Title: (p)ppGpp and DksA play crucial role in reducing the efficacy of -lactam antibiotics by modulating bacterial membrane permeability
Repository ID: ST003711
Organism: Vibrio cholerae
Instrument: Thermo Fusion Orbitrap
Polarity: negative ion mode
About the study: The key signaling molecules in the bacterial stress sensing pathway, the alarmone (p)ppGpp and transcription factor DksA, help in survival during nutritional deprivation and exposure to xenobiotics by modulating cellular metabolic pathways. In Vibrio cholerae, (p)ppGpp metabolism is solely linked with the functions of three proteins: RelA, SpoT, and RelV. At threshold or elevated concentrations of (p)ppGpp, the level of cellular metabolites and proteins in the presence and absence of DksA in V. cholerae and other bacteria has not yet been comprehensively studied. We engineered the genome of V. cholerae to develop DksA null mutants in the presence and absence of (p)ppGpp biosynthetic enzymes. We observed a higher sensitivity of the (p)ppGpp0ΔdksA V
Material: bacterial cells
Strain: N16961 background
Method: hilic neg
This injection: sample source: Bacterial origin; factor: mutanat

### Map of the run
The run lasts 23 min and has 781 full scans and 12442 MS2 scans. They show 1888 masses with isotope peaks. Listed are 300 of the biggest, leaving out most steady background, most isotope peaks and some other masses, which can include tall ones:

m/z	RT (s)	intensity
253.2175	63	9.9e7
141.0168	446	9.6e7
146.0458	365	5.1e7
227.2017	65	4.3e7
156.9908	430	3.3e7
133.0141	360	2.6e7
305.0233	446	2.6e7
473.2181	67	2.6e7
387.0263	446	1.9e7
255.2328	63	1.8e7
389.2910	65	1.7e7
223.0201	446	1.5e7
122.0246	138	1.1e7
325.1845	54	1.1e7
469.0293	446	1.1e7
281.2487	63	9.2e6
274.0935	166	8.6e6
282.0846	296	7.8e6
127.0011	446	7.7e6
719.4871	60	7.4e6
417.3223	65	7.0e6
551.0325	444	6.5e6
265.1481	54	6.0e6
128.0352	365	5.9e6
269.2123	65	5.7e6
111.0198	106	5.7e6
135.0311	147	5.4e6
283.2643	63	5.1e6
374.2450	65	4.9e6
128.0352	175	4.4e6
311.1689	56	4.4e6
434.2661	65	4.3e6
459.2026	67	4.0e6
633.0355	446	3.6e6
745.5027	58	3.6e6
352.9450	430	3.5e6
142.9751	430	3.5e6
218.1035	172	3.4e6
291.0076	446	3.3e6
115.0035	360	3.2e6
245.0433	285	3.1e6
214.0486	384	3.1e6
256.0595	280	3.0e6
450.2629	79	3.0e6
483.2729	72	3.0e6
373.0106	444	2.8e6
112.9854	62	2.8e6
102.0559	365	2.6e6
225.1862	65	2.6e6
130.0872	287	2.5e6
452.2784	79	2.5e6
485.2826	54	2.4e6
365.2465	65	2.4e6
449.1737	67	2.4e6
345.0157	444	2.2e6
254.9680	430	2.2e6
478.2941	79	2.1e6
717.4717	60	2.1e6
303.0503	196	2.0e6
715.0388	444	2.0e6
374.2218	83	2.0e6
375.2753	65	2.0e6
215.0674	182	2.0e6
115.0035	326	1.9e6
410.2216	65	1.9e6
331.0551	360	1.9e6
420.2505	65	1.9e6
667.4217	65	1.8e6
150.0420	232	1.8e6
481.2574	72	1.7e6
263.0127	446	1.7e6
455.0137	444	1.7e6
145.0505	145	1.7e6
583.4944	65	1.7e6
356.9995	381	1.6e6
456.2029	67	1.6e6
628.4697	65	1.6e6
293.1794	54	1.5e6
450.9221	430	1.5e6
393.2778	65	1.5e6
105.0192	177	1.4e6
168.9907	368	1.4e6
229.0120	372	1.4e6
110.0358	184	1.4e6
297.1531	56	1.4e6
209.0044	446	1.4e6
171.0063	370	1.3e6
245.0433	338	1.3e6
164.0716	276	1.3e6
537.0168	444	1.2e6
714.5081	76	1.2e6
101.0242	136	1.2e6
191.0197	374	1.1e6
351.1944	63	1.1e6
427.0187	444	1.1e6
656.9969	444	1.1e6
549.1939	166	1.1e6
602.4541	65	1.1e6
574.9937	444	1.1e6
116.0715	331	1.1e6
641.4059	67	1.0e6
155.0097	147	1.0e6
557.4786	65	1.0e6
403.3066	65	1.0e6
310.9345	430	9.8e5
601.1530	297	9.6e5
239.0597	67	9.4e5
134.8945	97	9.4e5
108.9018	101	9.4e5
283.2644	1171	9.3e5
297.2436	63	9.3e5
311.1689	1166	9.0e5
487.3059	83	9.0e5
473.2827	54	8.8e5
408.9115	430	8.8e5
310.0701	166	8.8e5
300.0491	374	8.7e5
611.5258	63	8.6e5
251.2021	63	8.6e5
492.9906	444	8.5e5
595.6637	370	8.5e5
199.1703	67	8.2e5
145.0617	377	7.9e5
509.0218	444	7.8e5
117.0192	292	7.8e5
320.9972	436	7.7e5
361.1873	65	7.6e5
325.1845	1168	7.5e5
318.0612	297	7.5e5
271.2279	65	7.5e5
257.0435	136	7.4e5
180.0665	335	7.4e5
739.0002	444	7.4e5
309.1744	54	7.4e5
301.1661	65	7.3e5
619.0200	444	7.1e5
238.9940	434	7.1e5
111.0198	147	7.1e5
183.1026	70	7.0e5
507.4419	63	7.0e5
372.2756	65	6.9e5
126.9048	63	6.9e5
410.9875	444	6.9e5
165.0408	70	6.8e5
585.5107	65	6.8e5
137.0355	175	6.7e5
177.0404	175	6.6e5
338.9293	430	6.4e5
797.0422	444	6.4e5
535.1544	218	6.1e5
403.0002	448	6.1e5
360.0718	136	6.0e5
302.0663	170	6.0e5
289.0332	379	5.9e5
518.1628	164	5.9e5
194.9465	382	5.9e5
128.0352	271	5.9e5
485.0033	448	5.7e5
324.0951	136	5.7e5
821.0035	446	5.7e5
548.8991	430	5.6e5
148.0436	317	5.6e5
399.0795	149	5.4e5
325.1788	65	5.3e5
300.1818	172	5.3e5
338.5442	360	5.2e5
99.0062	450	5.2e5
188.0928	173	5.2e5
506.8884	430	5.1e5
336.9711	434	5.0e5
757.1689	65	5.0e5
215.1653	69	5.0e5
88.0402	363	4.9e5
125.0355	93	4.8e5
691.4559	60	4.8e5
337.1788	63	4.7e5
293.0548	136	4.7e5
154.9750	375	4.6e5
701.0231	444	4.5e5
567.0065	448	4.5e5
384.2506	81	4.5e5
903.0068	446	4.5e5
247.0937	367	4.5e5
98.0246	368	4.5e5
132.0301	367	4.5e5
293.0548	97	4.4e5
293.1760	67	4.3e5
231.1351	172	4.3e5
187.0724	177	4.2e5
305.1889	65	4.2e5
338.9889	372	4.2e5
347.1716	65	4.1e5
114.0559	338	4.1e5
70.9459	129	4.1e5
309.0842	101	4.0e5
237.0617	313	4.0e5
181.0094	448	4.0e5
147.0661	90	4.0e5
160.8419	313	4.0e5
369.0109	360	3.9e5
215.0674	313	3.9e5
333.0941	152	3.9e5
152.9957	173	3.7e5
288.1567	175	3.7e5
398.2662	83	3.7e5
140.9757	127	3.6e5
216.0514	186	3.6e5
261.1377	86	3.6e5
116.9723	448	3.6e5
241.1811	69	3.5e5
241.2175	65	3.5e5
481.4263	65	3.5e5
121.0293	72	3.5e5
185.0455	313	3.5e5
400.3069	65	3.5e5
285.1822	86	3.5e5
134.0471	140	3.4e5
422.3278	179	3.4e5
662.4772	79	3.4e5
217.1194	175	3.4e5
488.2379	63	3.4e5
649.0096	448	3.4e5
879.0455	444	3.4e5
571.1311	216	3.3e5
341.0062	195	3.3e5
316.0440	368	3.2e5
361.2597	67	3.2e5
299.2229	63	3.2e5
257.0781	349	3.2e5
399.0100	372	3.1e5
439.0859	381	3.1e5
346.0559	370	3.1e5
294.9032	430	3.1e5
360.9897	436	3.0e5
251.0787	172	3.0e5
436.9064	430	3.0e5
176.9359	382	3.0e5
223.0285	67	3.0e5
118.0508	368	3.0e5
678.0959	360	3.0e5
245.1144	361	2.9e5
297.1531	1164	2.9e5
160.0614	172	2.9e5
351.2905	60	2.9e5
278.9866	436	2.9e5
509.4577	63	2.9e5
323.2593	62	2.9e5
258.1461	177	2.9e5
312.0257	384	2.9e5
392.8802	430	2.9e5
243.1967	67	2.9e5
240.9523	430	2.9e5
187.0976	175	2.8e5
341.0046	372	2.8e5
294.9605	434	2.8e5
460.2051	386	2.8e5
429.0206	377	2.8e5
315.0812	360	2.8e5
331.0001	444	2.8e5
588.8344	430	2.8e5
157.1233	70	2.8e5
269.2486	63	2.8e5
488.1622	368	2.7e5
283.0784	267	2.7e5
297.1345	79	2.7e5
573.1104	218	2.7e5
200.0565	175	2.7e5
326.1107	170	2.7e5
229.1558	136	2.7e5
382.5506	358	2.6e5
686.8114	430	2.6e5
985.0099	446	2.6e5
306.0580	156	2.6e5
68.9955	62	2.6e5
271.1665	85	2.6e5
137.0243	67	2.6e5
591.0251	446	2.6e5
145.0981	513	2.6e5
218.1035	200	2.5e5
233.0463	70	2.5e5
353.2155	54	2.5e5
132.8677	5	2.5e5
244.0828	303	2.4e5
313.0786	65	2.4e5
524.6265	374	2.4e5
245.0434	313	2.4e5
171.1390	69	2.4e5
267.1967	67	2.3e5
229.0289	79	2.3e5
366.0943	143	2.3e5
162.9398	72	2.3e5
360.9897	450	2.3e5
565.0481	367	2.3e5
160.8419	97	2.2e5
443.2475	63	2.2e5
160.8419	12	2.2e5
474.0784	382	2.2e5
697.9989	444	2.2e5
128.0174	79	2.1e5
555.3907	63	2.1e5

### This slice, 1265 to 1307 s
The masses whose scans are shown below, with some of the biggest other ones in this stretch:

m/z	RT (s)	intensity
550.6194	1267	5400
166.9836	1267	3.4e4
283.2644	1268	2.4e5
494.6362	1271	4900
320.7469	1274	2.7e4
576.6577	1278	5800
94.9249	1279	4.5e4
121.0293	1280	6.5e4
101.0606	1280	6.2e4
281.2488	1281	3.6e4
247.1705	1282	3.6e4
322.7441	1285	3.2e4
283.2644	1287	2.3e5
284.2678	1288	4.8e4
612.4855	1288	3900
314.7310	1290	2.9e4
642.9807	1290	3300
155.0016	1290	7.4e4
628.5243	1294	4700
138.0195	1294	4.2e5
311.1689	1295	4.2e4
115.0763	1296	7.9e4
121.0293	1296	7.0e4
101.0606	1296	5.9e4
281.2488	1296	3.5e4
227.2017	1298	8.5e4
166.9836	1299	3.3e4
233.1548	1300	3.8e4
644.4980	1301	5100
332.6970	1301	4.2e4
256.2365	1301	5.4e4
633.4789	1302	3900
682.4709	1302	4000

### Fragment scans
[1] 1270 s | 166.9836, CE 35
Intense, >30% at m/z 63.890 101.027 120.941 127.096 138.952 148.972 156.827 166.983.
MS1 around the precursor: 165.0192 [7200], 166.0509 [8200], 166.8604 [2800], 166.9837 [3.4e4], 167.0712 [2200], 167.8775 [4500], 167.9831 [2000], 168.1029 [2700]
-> Reads as inorganic or metal-containing ion.

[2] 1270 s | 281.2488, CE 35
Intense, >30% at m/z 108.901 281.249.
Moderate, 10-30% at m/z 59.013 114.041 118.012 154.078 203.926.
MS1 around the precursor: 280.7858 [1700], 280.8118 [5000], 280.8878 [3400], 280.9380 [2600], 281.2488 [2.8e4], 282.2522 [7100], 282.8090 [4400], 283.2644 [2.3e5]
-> Best ion formula, uncertain: C18H33O2-. This scan alone may not settle the call.

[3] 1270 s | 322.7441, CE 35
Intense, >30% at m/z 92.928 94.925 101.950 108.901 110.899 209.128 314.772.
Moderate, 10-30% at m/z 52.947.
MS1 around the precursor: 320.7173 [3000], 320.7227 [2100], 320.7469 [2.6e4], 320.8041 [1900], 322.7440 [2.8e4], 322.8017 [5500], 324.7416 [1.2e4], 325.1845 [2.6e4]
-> Reads as inorganic or metal-containing ion.

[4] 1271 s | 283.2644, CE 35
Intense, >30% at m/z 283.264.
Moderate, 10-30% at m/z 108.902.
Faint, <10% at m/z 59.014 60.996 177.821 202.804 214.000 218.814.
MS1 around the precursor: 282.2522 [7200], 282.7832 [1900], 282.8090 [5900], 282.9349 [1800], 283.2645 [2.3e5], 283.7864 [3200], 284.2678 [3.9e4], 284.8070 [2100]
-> Best ion formula, uncertain: C18H35O2-.

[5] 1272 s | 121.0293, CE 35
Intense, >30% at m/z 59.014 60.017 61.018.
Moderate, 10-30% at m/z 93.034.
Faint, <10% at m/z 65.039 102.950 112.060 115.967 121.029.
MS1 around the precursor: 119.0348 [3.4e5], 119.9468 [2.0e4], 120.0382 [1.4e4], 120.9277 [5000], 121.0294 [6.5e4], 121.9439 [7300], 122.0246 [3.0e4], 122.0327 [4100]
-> Likely formula C7H6O2 ([M-H]-, ion C7H5O2-).

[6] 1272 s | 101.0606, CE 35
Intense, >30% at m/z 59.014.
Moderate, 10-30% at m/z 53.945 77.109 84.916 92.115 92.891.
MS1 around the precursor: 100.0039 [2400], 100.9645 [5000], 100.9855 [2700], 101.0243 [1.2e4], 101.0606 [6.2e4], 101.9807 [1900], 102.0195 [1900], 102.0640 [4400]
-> Best ion formula, uncertain: C5H9O2-. This scan alone may not settle the call.
Assigned peaks:
59.014 C2H3O2- loss of C3H6

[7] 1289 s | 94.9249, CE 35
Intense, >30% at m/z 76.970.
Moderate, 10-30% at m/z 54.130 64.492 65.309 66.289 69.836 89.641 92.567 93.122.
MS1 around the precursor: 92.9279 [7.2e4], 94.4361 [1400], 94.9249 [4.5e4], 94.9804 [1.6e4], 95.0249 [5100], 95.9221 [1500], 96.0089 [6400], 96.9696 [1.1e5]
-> Reads as inorganic or metal-containing ion. This scan alone may not settle the call.

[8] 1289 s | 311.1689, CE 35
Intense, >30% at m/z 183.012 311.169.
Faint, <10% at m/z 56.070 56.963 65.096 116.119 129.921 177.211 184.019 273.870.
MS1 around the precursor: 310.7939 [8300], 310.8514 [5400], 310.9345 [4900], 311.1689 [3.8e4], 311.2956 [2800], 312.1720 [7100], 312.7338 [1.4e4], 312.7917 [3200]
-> Best ion formula, uncertain: C17H27O3S-.
Assigned peaks:
311.169 C17H27O3S- precursor
184.019 C8H8O3S-•
183.012 C8H7O3S-
Ranked candidates for C17H28O3S [M-H]-:
4-undecan-3-ylbenzenesulfonic acid, CCCCCCCCC(CC)c1ccc(S(=O)(=O)O)cc1 (14%)
C11-LAS, CCCCCCC(CCCC)c1ccc(S(=O)(=O)O)cc1 (5%)
4-undecylbenzenesulfonic acid, CCCCCCCCCCCc1ccc(S(=O)(=O)O)cc1 (5%)
4-undecan-2-ylbenzenesulfonic acid, CCCCCCCCCC(C)c1ccc(S(=O)(=O)O)cc1 (3%)
none of these (73%)

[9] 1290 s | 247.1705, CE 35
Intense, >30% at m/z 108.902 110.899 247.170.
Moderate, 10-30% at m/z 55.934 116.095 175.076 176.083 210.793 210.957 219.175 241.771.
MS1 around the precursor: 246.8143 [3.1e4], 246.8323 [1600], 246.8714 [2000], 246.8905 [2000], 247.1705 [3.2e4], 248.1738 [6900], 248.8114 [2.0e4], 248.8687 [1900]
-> The ion is C16H23O2-. The spectrum may be mixed.

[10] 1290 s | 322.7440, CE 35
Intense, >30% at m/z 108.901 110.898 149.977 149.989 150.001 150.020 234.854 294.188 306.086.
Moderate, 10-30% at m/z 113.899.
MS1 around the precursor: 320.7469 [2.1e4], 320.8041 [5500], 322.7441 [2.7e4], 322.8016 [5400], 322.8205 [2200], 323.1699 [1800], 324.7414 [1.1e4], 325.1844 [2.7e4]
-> Reads as inorganic or metal-containing ion. This scan alone may not settle the call.

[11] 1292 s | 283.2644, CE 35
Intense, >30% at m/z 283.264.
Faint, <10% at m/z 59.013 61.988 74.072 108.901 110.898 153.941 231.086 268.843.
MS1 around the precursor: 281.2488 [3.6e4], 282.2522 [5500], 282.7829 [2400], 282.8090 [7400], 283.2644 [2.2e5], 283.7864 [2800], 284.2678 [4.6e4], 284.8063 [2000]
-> Best ion formula, uncertain: C18H35O2-.

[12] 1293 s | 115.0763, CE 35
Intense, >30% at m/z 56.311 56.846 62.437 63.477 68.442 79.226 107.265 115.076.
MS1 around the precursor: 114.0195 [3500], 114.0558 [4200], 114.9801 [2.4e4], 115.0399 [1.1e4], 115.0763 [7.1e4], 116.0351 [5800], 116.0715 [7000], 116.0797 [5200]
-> Best ion formula, uncertain: C6H11O2-. This scan alone may not settle the call. Much of the strong signal is not assigned to this ion.

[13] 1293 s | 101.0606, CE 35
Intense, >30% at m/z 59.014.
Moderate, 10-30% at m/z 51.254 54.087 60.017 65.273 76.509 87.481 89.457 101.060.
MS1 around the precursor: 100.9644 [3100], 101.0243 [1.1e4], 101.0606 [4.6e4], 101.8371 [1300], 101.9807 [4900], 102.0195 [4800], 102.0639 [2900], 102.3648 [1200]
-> Likely formula C5H10O2 ([M-H]-, ion C5H9O2-).
Assigned peaks:
101.060 C5H9O2- precursor
59.014 C2H3O2- loss of C3H6
Ranked candidates for C5H10O2 [M-H]-:
Propyl acetate, CCCOC(C)=O (14%)
Isopropyl acetate, CC(=O)OC(C)C (11%)
none of these (75%)

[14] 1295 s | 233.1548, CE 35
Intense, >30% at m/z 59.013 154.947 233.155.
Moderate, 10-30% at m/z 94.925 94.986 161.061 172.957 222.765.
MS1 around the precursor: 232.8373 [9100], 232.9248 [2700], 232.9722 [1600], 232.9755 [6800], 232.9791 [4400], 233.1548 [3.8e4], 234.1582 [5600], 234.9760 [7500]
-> Best ion formula, uncertain: C15H21O2-. This scan alone may not settle the call.

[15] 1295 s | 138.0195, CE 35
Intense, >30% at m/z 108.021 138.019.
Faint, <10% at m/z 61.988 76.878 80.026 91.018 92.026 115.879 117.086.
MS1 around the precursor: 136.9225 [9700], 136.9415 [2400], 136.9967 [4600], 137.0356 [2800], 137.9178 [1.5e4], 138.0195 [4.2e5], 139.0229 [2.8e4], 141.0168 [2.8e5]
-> The ion is C6H4NO3-.

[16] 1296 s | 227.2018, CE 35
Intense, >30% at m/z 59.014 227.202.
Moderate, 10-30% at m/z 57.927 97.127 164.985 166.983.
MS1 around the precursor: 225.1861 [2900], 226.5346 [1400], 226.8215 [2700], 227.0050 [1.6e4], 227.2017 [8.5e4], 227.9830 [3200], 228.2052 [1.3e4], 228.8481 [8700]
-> Likely formula C14H28O2 ([M-H]-, ion C14H27O2-).
Assigned peaks:
227.202 C14H27O2- precursor
59.014 C2H3O2-
Ranked candidates for C14H28O2 [M-H]-:
Dodecyl acetate, CCCCCCCCCCCCOC(C)=O (25%)
none of these (75%)

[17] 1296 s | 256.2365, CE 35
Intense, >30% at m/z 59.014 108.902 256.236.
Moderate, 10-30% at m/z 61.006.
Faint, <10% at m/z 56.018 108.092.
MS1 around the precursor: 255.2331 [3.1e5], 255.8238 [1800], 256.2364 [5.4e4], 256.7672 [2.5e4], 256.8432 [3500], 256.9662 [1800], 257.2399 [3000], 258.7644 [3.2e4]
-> The ion is C16H31O2-. The selected precursor is its M+1 isotope peak.

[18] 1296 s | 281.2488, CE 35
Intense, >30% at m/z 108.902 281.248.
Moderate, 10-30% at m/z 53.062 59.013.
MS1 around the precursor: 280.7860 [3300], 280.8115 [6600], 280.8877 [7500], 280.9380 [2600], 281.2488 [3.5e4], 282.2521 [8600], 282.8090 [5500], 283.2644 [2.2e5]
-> Best ion formula, uncertain: C18H33O2-. This scan alone may not settle the call.

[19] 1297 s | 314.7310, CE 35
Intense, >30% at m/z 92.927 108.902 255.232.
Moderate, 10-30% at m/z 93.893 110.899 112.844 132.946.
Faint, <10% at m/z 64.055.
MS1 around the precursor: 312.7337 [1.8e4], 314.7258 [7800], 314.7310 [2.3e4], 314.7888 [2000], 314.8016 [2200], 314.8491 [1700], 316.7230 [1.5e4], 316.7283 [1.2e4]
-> Reads as inorganic or metal-containing ion.

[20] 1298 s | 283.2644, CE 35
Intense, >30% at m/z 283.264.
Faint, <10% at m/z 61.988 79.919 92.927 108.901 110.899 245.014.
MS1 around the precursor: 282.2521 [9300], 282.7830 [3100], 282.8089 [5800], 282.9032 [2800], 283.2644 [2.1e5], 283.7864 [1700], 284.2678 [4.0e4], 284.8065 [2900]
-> Best ion formula, uncertain: C18H35O2-.

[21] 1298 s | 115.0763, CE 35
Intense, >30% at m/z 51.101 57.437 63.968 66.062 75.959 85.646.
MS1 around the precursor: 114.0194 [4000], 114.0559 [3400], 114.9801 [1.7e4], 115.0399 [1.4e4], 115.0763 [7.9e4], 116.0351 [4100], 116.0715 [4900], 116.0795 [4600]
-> Best ion formula, uncertain: C6H11O2-. This scan alone may not settle the call. Much of the strong signal is not assigned to this ion.

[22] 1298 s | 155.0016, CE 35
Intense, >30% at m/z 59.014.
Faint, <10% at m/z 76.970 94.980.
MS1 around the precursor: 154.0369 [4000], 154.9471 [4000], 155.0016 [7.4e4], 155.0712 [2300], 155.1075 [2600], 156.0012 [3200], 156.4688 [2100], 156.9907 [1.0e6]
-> Best ion formula, uncertain: C3H7O5S-. The call may need more than this one scan.
Assigned peaks:
59.014 C2H3O2- loss of CH4O3S
Ranked candidates for C3H8O5S [M-H]-:
LLQ, O=S(=O)(O)CC(O)CO (45%)
2,2-dihydroxypropane-1-sulfonic acid, CC(O)(O)CS(=O)(=O)O (3%)
none of these (52%)

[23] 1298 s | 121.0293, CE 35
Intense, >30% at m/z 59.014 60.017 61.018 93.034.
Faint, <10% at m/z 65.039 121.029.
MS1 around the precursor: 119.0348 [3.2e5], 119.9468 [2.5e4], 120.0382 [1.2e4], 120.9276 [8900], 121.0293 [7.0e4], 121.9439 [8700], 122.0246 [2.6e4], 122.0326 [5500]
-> Likely formula C7H6O2 ([M-H]-, ion C7H5O2-).

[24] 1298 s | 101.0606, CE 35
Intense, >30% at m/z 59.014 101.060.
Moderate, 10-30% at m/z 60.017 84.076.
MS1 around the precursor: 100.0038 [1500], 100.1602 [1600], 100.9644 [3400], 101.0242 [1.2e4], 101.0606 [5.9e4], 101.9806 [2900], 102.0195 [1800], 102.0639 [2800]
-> Best ion formula, uncertain: C5H9O2-.
Assigned peaks:
101.060 C5H9O2- precursor
59.014 C2H3O2- loss of C3H6

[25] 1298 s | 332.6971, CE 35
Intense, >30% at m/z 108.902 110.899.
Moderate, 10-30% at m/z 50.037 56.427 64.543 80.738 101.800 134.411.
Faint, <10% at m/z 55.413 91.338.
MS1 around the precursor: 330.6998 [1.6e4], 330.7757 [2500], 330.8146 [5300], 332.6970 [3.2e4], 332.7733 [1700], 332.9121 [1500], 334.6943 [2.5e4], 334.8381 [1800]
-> Reads as inorganic or metal-containing ion. This scan alone may not settle the call.

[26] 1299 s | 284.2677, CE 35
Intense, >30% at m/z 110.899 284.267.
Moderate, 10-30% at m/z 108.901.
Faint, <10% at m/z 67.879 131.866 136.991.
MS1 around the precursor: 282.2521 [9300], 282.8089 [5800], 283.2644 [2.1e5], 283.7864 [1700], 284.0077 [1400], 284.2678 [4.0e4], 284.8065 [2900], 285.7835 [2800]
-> Best ion formula, uncertain: C18H35O2-. The selected precursor is its M+1 isotope peak.

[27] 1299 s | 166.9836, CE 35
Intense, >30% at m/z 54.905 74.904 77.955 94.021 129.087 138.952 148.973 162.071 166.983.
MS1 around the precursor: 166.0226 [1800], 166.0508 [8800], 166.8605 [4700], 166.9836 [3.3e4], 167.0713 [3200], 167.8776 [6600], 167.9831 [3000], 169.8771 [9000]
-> Reads as inorganic or metal-containing ion.

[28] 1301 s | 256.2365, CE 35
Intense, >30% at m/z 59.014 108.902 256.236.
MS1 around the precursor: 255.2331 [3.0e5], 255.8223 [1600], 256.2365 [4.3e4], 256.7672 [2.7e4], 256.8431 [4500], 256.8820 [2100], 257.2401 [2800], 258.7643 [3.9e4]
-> The ion is C16H31O2-. The selected precursor is its M+1 isotope peak.

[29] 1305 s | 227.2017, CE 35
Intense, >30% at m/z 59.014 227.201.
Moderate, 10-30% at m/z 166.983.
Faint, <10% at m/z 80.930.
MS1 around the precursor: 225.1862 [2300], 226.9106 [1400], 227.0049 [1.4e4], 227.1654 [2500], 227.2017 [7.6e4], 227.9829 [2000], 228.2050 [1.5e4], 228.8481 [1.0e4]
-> Likely formula C14H28O2 ([M-H]-, ion C14H27O2-).
Assigned peaks:
227.201 C14H27O2- precursor
59.014 C2H3O2-
Ranked candidates for C14H28O2 [M-H]-:
Dodecyl acetate, CCCCCCCCCCCCOC(C)=O (25%)
dodecan-6-yl acetate, CCCCCCC(CCCCC)OC(C)=O (3%)
10-methylundecyl acetate, CC(=O)OCCCCCCCCCC(C)C (3%)
none of these (69%)

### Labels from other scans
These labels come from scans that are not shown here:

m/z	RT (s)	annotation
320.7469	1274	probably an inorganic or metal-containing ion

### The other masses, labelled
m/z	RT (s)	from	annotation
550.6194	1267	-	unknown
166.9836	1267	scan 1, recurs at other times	probably an inorganic or metal-containing ion (perhaps background, or a peak's tail)
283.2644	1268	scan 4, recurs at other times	tentatively C18H35O2- (perhaps background, or a peak's tail)
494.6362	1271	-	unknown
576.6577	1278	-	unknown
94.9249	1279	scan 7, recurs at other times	probably an inorganic or metal-containing ion (perhaps background, or a peak's tail)
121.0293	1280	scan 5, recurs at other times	probably C7H6O2 [M-H]- (perhaps background, or a peak's tail)
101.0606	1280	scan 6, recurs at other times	tentatively C5H9O2- (perhaps background, or a peak's tail)
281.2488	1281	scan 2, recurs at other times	tentatively C18H33O2- (perhaps background, or a peak's tail)
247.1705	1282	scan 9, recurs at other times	probably C16H23O2- (the spectrum may be mixed) (perhaps background, or a peak's tail)
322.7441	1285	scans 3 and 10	probably an inorganic or metal-containing ion
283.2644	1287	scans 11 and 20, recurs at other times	tentatively C18H35O2- (perhaps background, or a peak's tail)
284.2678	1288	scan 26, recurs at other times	perhaps an isotope peak of C18H35O2- (perhaps background, or a peak's tail)
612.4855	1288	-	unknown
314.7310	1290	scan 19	probably an inorganic or metal-containing ion
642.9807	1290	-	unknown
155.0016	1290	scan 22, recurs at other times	tentatively C3H7O5S- (perhaps background, or a peak's tail)
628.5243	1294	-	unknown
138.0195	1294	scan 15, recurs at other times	probably C6H4NO3- (perhaps background, or a peak's tail)
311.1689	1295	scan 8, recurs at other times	tentatively C17H27O3S- (perhaps background, or a peak's tail)
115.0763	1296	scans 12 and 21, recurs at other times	tentatively C6H11O2- (the spectrum may be mixed) (perhaps background, or a peak's tail)
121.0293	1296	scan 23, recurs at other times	probably C7H6O2 [M-H]- (perhaps background, or a peak's tail)
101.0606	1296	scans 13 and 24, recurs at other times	probably C5H10O2 [M-H]- (perhaps background, or a peak's tail)
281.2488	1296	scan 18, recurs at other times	tentatively C18H33O2- (perhaps background, or a peak's tail)
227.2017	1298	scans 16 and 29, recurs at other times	probably C14H28O2 [M-H]- (perhaps background, or a peak's tail)
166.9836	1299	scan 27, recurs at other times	probably an inorganic or metal-containing ion (perhaps background, or a peak's tail)
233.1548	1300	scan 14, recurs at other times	tentatively C15H21O2- (perhaps background, or a peak's tail)
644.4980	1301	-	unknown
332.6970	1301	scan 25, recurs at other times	probably an inorganic or metal-containing ion (perhaps background, or a peak's tail)
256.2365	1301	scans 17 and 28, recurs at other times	perhaps an isotope peak of C16H31O2- (perhaps background, or a peak's tail)
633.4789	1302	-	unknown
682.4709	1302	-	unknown